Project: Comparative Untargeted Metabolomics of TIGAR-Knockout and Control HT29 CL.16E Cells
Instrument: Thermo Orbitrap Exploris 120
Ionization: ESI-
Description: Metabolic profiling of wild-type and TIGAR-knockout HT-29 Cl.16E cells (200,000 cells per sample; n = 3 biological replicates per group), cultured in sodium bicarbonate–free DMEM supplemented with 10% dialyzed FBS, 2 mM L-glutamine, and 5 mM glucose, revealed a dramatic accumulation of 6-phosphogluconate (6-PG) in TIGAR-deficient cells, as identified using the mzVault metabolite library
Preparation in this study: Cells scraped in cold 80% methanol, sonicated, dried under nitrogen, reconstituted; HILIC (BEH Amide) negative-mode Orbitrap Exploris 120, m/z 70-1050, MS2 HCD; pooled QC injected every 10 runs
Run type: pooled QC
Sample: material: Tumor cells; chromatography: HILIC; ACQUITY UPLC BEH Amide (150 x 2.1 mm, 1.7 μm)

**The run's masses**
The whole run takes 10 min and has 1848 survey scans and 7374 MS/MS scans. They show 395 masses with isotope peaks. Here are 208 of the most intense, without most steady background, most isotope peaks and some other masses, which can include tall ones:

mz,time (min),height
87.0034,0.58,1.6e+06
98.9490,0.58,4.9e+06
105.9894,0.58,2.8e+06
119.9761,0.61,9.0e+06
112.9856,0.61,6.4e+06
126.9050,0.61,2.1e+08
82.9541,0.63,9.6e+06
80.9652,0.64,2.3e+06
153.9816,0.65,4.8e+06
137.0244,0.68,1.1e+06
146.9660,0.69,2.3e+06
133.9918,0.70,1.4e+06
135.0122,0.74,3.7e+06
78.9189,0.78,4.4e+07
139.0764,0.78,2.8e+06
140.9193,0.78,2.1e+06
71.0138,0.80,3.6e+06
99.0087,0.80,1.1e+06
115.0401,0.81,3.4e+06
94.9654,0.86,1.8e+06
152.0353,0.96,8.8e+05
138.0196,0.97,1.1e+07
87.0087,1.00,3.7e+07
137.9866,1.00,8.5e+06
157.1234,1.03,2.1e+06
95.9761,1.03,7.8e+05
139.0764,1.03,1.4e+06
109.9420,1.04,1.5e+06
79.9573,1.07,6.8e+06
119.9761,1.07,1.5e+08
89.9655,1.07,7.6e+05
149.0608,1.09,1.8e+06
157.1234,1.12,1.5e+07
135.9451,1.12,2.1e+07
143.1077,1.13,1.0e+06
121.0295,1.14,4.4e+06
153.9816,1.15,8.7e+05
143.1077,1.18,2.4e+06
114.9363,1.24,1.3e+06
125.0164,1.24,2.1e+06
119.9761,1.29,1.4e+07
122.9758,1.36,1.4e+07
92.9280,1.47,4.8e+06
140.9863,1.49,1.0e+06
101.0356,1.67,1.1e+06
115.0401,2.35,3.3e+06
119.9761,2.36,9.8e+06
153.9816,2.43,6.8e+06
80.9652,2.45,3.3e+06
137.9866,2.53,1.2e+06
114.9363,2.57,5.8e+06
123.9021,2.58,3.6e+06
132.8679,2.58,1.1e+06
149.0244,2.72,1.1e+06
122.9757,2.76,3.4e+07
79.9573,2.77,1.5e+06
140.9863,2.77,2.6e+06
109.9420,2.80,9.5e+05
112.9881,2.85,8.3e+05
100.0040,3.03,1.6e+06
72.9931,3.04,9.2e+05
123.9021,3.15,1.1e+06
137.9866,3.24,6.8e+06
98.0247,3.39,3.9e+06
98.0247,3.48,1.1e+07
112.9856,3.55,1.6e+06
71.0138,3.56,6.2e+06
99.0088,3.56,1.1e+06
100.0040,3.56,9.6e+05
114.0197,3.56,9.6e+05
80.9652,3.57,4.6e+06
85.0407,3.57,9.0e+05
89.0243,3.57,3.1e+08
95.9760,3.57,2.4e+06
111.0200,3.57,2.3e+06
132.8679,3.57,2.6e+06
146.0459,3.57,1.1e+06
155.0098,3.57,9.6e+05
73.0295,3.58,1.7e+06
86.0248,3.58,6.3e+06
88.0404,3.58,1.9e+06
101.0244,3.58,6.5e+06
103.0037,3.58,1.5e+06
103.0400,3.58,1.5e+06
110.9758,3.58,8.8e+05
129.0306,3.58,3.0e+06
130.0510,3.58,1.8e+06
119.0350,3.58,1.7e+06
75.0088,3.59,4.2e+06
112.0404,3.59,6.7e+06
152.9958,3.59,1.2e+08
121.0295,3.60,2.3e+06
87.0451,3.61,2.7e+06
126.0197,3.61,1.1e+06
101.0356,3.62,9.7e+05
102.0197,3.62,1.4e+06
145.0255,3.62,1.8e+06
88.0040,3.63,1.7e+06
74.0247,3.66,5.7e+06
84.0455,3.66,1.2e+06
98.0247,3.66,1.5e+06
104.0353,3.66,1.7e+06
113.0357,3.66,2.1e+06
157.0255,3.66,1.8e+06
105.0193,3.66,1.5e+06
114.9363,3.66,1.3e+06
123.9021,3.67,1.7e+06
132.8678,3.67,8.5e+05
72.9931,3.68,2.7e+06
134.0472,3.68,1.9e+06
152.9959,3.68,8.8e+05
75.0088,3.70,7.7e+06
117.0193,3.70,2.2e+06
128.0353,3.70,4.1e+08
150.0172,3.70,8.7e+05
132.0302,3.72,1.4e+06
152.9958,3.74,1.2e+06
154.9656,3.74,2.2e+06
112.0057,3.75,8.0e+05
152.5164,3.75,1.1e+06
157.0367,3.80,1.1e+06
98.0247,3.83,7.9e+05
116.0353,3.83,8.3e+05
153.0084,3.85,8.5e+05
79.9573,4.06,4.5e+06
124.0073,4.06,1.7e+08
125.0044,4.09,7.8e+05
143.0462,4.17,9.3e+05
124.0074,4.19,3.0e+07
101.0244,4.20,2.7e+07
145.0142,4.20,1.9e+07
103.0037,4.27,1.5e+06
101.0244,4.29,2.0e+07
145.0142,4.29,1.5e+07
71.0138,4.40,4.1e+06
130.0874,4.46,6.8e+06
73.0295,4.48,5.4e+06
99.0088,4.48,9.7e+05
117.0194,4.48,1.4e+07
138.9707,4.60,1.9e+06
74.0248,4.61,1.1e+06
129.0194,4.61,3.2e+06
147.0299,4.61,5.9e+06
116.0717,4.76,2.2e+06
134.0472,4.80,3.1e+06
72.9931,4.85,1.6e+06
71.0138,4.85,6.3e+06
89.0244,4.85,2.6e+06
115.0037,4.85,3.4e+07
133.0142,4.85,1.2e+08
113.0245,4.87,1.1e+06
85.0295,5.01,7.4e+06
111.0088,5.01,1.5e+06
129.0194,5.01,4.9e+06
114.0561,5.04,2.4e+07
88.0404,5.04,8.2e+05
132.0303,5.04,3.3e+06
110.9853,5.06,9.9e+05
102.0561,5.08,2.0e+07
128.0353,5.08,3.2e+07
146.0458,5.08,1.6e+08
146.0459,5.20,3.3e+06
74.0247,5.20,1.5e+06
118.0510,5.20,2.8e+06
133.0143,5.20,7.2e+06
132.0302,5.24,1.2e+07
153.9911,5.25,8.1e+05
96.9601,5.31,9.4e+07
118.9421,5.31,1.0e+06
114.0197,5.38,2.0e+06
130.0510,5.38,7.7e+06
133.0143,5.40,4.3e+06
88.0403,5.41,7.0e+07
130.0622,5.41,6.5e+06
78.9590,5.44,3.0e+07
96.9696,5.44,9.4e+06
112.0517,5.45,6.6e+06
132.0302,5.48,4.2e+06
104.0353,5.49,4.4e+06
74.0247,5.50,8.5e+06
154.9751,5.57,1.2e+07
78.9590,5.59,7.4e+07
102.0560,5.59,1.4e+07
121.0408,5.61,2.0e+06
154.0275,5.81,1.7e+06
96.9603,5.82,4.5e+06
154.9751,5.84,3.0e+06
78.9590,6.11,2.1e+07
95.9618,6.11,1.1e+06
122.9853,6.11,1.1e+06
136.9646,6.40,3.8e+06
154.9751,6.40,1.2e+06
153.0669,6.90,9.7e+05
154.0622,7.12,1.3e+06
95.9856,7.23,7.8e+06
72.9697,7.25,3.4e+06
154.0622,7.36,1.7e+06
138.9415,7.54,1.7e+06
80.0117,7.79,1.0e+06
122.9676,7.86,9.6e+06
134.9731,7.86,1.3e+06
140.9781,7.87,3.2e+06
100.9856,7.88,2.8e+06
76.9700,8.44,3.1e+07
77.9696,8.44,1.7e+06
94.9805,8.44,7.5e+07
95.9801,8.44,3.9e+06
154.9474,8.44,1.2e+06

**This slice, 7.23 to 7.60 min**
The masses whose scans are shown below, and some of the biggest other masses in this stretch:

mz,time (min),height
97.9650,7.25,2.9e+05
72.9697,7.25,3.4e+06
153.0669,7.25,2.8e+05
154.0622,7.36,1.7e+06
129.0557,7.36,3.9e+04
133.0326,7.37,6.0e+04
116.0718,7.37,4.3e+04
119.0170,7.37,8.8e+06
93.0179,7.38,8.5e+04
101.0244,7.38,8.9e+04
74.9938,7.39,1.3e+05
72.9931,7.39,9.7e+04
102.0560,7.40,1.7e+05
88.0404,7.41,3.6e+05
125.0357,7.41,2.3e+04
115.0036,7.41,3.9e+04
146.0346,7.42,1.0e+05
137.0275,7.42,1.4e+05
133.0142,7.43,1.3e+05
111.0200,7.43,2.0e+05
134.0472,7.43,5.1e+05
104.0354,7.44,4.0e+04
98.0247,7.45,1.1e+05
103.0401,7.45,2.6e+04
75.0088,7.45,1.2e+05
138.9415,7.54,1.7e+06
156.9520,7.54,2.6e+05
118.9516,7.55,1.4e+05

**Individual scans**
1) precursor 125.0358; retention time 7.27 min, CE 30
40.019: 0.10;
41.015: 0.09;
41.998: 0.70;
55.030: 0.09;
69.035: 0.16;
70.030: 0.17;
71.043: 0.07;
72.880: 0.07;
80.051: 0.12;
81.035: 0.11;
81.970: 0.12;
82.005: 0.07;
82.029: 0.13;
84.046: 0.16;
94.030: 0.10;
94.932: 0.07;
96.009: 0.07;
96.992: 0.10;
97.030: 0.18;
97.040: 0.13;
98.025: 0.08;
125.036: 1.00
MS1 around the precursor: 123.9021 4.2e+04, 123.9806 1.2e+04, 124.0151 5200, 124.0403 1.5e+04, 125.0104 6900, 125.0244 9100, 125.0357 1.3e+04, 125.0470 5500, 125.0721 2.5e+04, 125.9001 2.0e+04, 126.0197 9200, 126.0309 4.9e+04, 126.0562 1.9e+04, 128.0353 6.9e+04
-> Composition C5H5N2O2-; not identified further. Confidence 0.95.
Peaks: m/z 40.019 C2H2N- (loss of C3H3NO2) | m/z 41.998 CNO- (loss of C4H5NO) | m/z 55.030 C2H3N2- (loss of C3H2O2) | m/z 69.035 C4H5O- (loss of CN2O) | m/z 70.030 C3H4NO- (loss of C2HNO) | m/z 82.029 C4H4NO- (loss of HNCO) | m/z 96.009 C4H2NO2- (loss of CH3N) | m/z 97.040 C4H5N2O- (loss of CO) | m/z 98.025 C4H4NO2- (loss of HCN) | m/z 125.036 C5H5N2O2- (precursor)

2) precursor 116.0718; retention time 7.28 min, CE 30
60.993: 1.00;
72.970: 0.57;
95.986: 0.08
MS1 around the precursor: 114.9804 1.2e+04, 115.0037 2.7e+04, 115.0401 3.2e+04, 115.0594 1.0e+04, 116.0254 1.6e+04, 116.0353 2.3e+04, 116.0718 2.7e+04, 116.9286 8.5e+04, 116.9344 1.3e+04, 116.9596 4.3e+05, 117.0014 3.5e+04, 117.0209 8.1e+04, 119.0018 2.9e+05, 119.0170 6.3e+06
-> Ion formula probably C5H10NO2-. Much of the strong signal is not assigned to this ion. The spectrum may be mixed.

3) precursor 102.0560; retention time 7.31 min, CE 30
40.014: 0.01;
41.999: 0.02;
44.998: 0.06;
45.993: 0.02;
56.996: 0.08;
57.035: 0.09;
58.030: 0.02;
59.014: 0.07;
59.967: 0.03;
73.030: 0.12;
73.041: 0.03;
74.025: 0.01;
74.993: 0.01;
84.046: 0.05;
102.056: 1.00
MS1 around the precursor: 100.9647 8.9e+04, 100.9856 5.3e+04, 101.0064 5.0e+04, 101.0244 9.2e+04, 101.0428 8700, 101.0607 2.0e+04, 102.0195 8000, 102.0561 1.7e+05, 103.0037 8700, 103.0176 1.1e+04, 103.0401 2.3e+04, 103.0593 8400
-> Ion C4H8NO2-, likely [M-H]- of C4H9NO2; structure open. Confidence 0.96.
Peaks: m/z 41.999 CNO- (loss of C3H8O) | m/z 44.998 CHO2- (loss of C3H7N) | m/z 57.035 C3H5O- (loss of CH3NO) | m/z 58.030 C2H4NO- (loss of C2H4O) | m/z 59.014 C2H3O2- (loss of C2H5N) | m/z 73.030 C3H5O2- (loss of CH3N) | m/z 74.025 C2H4NO2- (loss of C2H4) | m/z 84.046 C4H6NO- (loss of H2O) | m/z 102.056 C4H8NO2- (precursor)
Chance of each structure for C4H9NO2 [M-H]-: 0.30 gamma-Aminobutyric acid, NCCCC(=O)O | 0.06 2-hydroxybutanamide, CCC(O)C(N)=O | 0.64 none of these

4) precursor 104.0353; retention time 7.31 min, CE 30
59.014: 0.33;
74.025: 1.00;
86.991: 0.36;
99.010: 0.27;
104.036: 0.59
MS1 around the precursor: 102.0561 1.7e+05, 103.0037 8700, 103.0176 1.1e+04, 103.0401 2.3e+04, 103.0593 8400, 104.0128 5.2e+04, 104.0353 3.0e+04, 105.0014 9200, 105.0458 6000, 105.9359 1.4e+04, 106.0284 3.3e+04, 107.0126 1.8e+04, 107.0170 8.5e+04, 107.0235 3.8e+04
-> Ion C3H6NO3-, likely [M-H]- of C3H7NO3; structure open. Confidence 0.91.
Peaks: m/z 59.014 C2H3O2- (loss of CH3NO) | m/z 74.025 C2H4NO2- (loss of CH2O) | m/z 104.036 C3H6NO3- (precursor)
Chance of each structure for C3H7NO3 [M-H]-: 0.25 SERINE, NC(CO)C(=O)O | 0.07 N,2-dihydroxy-N-methylacetamide, CN(O)C(=O)CO (in silico) | 0.68 none of these

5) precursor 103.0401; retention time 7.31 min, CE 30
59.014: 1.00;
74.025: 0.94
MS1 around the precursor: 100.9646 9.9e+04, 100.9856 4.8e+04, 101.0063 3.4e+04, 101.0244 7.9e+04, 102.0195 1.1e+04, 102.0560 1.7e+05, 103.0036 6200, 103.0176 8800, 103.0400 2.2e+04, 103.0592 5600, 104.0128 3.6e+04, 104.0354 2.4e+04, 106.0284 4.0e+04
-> Composition C4H7O3-; not identified further. Confidence 0.98.
Peaks: m/z 59.014 C2H3O2- (loss of C2H4O)

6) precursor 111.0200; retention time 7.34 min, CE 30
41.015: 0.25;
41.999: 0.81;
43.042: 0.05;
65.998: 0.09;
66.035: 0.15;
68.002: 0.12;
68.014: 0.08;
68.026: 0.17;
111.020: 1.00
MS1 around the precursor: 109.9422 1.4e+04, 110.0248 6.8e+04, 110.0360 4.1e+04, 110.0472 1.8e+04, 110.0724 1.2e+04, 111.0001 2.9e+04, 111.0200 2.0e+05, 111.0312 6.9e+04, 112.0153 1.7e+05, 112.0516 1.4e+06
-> Ion C4H3N2O2-, likely [M-H]- of C4H4N2O2; structure open. Confidence 0.98.
Peaks: m/z 41.999 CNO- (loss of C3H3NO) | m/z 65.998 C3NO- (loss of CH3NO) | m/z 68.002 C2N2O-• | m/z 68.014 C3H2NO- (loss of HNCO) | m/z 111.020 C4H3N2O2- (precursor)
Chance of each structure for C4H4N2O2 [M-H]-: 0.23 Uracil, O=c1cc[nH]c(=O)[nH]1 | 0.08 5-methylimidazole-2,4-dione, CC1=NC(=O)NC1=O | 0.69 none of these

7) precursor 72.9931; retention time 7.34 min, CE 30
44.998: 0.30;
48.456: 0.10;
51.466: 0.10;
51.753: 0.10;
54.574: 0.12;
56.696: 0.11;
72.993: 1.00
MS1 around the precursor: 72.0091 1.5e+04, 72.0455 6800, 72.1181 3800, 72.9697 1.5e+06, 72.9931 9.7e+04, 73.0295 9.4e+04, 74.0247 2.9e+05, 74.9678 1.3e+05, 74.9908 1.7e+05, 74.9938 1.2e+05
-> Composition C2HO3-; not identified further. Another ion of the same compound would help confirm this. The spectrum may be mixed.

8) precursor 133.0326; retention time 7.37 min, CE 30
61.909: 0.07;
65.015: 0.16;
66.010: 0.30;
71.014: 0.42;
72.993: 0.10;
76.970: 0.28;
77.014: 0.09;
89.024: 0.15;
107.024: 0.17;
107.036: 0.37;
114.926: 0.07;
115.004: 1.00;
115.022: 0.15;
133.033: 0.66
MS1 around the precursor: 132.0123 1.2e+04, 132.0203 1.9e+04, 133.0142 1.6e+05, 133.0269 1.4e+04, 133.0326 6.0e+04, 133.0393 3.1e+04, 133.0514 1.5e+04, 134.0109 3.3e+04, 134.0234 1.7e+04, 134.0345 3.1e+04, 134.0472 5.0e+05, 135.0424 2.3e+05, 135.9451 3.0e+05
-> Fragments with one fitting formula: 71.014 C3H3O2-. The spectrum may be mixed.

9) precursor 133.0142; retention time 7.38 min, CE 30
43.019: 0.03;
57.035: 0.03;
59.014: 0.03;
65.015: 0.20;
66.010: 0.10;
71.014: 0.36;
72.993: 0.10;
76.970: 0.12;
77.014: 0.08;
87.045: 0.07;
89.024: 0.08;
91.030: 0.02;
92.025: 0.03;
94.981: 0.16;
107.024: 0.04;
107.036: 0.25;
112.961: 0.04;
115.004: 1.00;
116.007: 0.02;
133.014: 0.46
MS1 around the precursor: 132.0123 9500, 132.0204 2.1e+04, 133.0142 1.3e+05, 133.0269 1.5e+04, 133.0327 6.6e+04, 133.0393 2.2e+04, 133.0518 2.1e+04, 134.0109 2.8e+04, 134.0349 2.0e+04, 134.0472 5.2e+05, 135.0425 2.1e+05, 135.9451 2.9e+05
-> Composition C4H5O5-; not identified further. Confidence 1.00.
Peaks: m/z 71.014 C3H3O2- (loss of CH2O3) | m/z 72.993 C2HO3- (loss of C2H4O2) | m/z 89.024 C3H5O3- (loss of CO2) | m/z 115.004 C4H3O4- (loss of H2O) | m/z 133.014 C4H5O5- (precursor)

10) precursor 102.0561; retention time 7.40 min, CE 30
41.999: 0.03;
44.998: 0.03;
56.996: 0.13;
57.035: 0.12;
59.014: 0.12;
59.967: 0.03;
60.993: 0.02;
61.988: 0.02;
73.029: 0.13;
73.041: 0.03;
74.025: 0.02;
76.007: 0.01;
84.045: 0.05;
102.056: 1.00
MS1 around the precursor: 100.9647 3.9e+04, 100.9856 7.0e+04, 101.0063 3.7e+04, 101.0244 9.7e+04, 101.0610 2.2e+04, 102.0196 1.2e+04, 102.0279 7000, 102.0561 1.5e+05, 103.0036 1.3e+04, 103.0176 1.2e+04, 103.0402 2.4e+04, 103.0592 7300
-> Composition C4H8NO2-; not identified further. Confidence 1.00.
Peaks: m/z 41.999 CNO- (loss of C3H8O) | m/z 44.998 CHO2- (loss of C3H7N) | m/z 57.035 C3H5O- (loss of CH3NO) | m/z 59.014 C2H3O2- (loss of C2H5N) | m/z 73.029 C3H5O2- (loss of CH3N) | m/z 74.025 C2H4NO2- (loss of C2H4) | m/z 84.045 C4H6NO- (loss of H2O) | m/z 102.056 C4H8NO2- (precursor)

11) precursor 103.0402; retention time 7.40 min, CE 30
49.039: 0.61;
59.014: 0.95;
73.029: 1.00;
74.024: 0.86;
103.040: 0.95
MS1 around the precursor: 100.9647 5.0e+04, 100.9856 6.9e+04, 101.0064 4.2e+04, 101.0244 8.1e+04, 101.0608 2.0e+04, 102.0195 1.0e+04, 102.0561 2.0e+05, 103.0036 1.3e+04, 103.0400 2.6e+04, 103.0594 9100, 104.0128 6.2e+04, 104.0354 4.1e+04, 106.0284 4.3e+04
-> Composition C4H7O3-; not identified further. Confidence 0.99.
Peaks: m/z 59.014 C2H3O2- (loss of C2H4O) | m/z 73.029 C3H5O2- (loss of CH2O) | m/z 103.040 C4H7O3- (precursor)

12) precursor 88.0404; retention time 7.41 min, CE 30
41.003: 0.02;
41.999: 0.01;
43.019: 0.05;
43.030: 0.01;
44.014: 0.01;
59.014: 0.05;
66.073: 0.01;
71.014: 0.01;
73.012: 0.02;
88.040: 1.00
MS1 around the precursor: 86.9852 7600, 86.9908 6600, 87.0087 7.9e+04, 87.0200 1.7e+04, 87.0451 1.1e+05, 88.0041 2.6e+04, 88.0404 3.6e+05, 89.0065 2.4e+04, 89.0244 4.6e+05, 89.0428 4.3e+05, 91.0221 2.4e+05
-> Precursor loses NH3 to 71.014, CH3NO to 43.019, C2H6O to 41.999. Fragments with one fitting formula: 71.014 C3H3O2-, 59.014 C2H3O2-, 43.019 C2H3O-, 41.003 C2HO-.

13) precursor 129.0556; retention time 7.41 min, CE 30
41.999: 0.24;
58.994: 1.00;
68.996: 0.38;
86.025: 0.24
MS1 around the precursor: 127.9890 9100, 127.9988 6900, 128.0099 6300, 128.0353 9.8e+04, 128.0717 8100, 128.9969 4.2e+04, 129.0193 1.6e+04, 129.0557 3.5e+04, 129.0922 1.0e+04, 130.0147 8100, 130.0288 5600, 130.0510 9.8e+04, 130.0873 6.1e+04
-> Ion formula probably C6H9O3-. The spectrum may be mixed.

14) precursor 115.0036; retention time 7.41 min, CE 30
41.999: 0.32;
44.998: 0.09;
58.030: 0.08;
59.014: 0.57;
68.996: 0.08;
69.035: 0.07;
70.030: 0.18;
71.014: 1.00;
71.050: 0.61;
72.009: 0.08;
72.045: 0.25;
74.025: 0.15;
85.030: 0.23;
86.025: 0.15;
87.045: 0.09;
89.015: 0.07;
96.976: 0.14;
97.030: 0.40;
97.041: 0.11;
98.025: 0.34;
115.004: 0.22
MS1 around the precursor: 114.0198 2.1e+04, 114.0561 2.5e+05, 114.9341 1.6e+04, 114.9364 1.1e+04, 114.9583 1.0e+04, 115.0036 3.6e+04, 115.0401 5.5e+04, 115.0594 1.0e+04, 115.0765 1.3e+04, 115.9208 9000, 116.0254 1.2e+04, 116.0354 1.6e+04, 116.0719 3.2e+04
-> Composition C4H3O4-; not identified further. The spectrum may be mixed.

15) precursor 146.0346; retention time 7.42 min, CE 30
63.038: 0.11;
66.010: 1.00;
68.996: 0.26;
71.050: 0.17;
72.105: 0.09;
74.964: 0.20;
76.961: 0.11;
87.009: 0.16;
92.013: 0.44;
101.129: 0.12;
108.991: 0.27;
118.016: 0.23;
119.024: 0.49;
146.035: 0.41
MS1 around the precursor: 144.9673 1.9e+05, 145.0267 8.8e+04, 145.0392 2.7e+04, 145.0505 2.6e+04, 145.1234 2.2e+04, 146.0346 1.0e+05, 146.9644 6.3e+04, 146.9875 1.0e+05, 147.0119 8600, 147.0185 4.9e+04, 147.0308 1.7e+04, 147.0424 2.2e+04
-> Precursor loses HCN to 119.024. Fragments with one fitting formula: 87.009 C3H3O3-.

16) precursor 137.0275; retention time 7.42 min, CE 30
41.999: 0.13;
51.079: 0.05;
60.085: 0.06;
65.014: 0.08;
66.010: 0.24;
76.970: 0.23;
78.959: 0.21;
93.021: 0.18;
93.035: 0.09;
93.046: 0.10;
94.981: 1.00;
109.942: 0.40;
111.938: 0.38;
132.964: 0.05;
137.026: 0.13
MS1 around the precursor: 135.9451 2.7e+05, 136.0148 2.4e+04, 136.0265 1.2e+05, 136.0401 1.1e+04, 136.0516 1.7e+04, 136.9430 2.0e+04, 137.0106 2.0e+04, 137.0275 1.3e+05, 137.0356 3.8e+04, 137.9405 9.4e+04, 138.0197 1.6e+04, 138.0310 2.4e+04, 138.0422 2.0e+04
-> Likely inorganic or metal-containing ion. Confidence 0.80.

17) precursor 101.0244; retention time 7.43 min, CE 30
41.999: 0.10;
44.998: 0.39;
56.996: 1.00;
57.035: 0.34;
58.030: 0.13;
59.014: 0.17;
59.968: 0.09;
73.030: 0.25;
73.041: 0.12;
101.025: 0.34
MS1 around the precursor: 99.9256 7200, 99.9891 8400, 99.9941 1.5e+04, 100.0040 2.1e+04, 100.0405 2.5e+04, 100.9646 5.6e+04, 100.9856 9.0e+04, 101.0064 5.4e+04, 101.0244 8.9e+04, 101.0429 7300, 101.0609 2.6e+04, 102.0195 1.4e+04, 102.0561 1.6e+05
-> Composition C4H5O3-; not identified further. The spectrum may be mixed.

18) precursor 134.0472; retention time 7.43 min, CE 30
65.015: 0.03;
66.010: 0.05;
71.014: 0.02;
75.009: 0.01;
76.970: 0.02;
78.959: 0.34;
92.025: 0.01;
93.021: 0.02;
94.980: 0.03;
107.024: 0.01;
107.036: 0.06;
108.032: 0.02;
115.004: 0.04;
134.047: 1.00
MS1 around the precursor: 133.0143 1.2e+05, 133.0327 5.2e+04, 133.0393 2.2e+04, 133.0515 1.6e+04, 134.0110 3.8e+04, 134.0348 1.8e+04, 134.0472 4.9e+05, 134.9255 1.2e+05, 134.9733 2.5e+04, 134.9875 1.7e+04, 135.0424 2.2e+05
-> Composition C5H4N5-; not identified further.

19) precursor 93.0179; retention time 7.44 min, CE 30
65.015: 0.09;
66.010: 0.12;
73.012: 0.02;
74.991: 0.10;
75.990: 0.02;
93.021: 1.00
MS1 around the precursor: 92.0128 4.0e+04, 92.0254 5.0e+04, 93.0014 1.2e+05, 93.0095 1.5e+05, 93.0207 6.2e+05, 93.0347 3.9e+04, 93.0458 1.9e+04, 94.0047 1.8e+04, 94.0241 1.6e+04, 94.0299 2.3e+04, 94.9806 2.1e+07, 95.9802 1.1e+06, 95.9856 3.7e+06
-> Precursor loses NH3 to 75.990, HF to 73.012.

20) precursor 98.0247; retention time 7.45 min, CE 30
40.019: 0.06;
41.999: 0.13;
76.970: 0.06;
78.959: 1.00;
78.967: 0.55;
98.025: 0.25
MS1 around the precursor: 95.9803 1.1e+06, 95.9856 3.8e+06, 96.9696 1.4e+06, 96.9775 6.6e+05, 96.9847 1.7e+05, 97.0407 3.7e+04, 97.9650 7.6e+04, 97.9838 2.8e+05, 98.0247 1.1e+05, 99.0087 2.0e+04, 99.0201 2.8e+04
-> Ion formula probably C4H4NO2-. The spectrum may be mixed.

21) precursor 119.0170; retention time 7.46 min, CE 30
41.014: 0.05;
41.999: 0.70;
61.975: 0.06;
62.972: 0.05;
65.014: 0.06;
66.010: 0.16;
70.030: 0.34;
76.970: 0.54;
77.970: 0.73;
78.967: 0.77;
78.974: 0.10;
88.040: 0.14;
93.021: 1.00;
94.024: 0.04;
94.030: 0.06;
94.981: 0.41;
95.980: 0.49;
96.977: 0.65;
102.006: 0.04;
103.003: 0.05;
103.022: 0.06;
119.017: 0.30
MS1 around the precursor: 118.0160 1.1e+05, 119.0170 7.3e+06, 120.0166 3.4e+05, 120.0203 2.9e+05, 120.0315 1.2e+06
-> Precursor loses C3H6 to 76.970.

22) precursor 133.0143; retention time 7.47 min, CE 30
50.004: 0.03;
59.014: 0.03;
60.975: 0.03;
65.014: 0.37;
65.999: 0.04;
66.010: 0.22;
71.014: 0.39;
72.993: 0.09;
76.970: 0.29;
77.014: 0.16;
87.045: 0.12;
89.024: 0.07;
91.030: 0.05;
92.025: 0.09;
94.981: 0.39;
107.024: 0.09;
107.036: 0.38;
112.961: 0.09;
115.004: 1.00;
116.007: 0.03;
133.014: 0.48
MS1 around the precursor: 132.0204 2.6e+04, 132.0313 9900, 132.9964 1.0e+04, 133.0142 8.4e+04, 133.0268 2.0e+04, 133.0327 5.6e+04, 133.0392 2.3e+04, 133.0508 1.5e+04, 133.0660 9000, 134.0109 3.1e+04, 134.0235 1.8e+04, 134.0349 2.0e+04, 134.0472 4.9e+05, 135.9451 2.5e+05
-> Composition C4H5O5-; not identified further. The spectrum may be mixed.

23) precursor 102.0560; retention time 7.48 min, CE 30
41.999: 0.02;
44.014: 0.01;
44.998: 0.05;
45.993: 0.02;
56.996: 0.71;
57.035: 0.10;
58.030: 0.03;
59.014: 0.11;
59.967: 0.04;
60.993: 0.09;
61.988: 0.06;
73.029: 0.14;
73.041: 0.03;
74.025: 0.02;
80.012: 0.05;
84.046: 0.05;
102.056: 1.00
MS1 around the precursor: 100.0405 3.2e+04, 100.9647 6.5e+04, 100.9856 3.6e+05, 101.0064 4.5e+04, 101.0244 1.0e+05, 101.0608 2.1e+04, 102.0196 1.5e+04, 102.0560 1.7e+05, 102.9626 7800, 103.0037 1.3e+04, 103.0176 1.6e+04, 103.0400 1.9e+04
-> Ion C4H8NO2-, likely [M-H]- of C4H9NO2; structure open.

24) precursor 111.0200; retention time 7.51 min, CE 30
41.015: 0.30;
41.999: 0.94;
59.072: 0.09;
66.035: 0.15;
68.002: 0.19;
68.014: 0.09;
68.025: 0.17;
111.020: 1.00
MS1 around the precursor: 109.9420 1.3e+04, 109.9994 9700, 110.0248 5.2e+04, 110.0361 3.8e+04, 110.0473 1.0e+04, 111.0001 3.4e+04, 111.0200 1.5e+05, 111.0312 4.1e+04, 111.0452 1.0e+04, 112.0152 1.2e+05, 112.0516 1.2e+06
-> Ion C4H3N2O2-, likely [M-H]- of C4H4N2O2; structure open. Confidence 0.98.
Peaks: m/z 41.999 CNO- (loss of C3H3NO) | m/z 68.002 C2N2O-• | m/z 68.014 C3H2NO- (loss of HNCO) | m/z 111.020 C4H3N2O2- (precursor)
Chance of each structure for C4H4N2O2 [M-H]-: 0.23 Uracil, O=c1cc[nH]c(=O)[nH]1 | 0.08 5-methylimidazole-2,4-dione, CC1=NC(=O)NC1=O | 0.69 none of these

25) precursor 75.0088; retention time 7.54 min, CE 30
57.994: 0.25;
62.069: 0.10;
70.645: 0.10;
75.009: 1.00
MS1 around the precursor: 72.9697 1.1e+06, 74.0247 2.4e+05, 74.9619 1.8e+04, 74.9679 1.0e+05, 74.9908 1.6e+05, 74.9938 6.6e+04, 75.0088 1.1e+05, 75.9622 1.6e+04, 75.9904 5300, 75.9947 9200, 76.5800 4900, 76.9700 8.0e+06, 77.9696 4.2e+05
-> Ion formula probably C2H3O3-. A better scan would help confirm this. The spectrum may be mixed.

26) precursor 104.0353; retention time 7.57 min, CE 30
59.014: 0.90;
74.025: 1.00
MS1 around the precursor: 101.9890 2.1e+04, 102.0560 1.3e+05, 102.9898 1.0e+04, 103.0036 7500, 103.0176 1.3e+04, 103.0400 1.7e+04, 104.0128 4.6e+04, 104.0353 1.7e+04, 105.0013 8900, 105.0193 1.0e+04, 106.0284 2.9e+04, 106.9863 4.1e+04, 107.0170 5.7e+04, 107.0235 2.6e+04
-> Ion C3H6NO3-, likely [M-H]- of C3H7NO3; structure open. A better scan would help confirm this. Confidence 0.84. The spectrum may be mixed.
Peaks: m/z 59.014 C2H3O2- (loss of CH3NO) | m/z 74.025 C2H4NO2- (loss of CH2O)
Chance of each structure for C3H7NO3 [M-H]-: 0.23 SERINE, NC(CO)C(=O)O | 0.03 2-(hydroxymethylamino)acetic acid, O=C(O)CNCO | 0.03 2,3-dihydroxypropanamide, NC(=O)C(O)CO | 0.71 none of these

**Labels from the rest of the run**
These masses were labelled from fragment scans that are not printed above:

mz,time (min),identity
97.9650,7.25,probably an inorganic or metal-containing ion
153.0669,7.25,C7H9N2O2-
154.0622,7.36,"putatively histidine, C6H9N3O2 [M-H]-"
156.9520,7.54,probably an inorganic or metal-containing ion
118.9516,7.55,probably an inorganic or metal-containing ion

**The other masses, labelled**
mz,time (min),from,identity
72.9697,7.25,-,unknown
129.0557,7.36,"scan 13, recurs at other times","tentatively C6H9O3- (the spectrum may be mixed) (perhaps background, or a peak's tail)"
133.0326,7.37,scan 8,unknown
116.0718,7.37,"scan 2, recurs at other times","tentatively C5H10NO2- (the spectrum may be mixed) (perhaps background, or a peak's tail)"
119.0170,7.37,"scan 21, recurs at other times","unknown (perhaps background, or a peak's tail)"
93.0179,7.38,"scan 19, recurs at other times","unknown (perhaps background, or a peak's tail)"
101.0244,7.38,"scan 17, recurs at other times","probably C4H5O3- (the spectrum may be mixed) (perhaps background, or a peak's tail)"
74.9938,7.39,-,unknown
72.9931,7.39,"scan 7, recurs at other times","probably C2HO3- (the spectrum may be mixed) (perhaps background, or a peak's tail)"
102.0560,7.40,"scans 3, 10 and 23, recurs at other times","probably C4H9NO2 [M-H]- (perhaps background, or a peak's tail)"
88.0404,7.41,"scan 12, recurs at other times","unknown (perhaps background, or a peak's tail)"
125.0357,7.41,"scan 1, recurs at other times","C5H5N2O2- (perhaps background, or a peak's tail)"
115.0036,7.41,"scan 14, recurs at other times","probably C4H3O4- (the spectrum may be mixed) (perhaps background, or a peak's tail)"
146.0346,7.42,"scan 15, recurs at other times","unknown (perhaps background, or a peak's tail)"
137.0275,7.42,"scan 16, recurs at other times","probably an inorganic or metal-containing ion (perhaps background, or a peak's tail)"
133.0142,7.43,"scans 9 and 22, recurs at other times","C4H5O5- (perhaps background, or a peak's tail)"
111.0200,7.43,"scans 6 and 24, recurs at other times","probably C4H4N2O2 [M-H]- (perhaps background, or a peak's tail)"
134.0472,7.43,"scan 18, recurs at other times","probably C5H4N5- (perhaps background, or a peak's tail)"
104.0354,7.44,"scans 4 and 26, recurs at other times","probably C3H7NO3 [M-H]- (perhaps background, or a peak's tail)"
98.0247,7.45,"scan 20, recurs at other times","tentatively C4H4NO2- (the spectrum may be mixed) (perhaps background, or a peak's tail)"
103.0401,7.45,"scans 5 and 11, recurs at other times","C4H7O3- (perhaps background, or a peak's tail)"
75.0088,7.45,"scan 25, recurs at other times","tentatively C2H3O3- (the spectrum may be mixed) (perhaps background, or a peak's tail)"
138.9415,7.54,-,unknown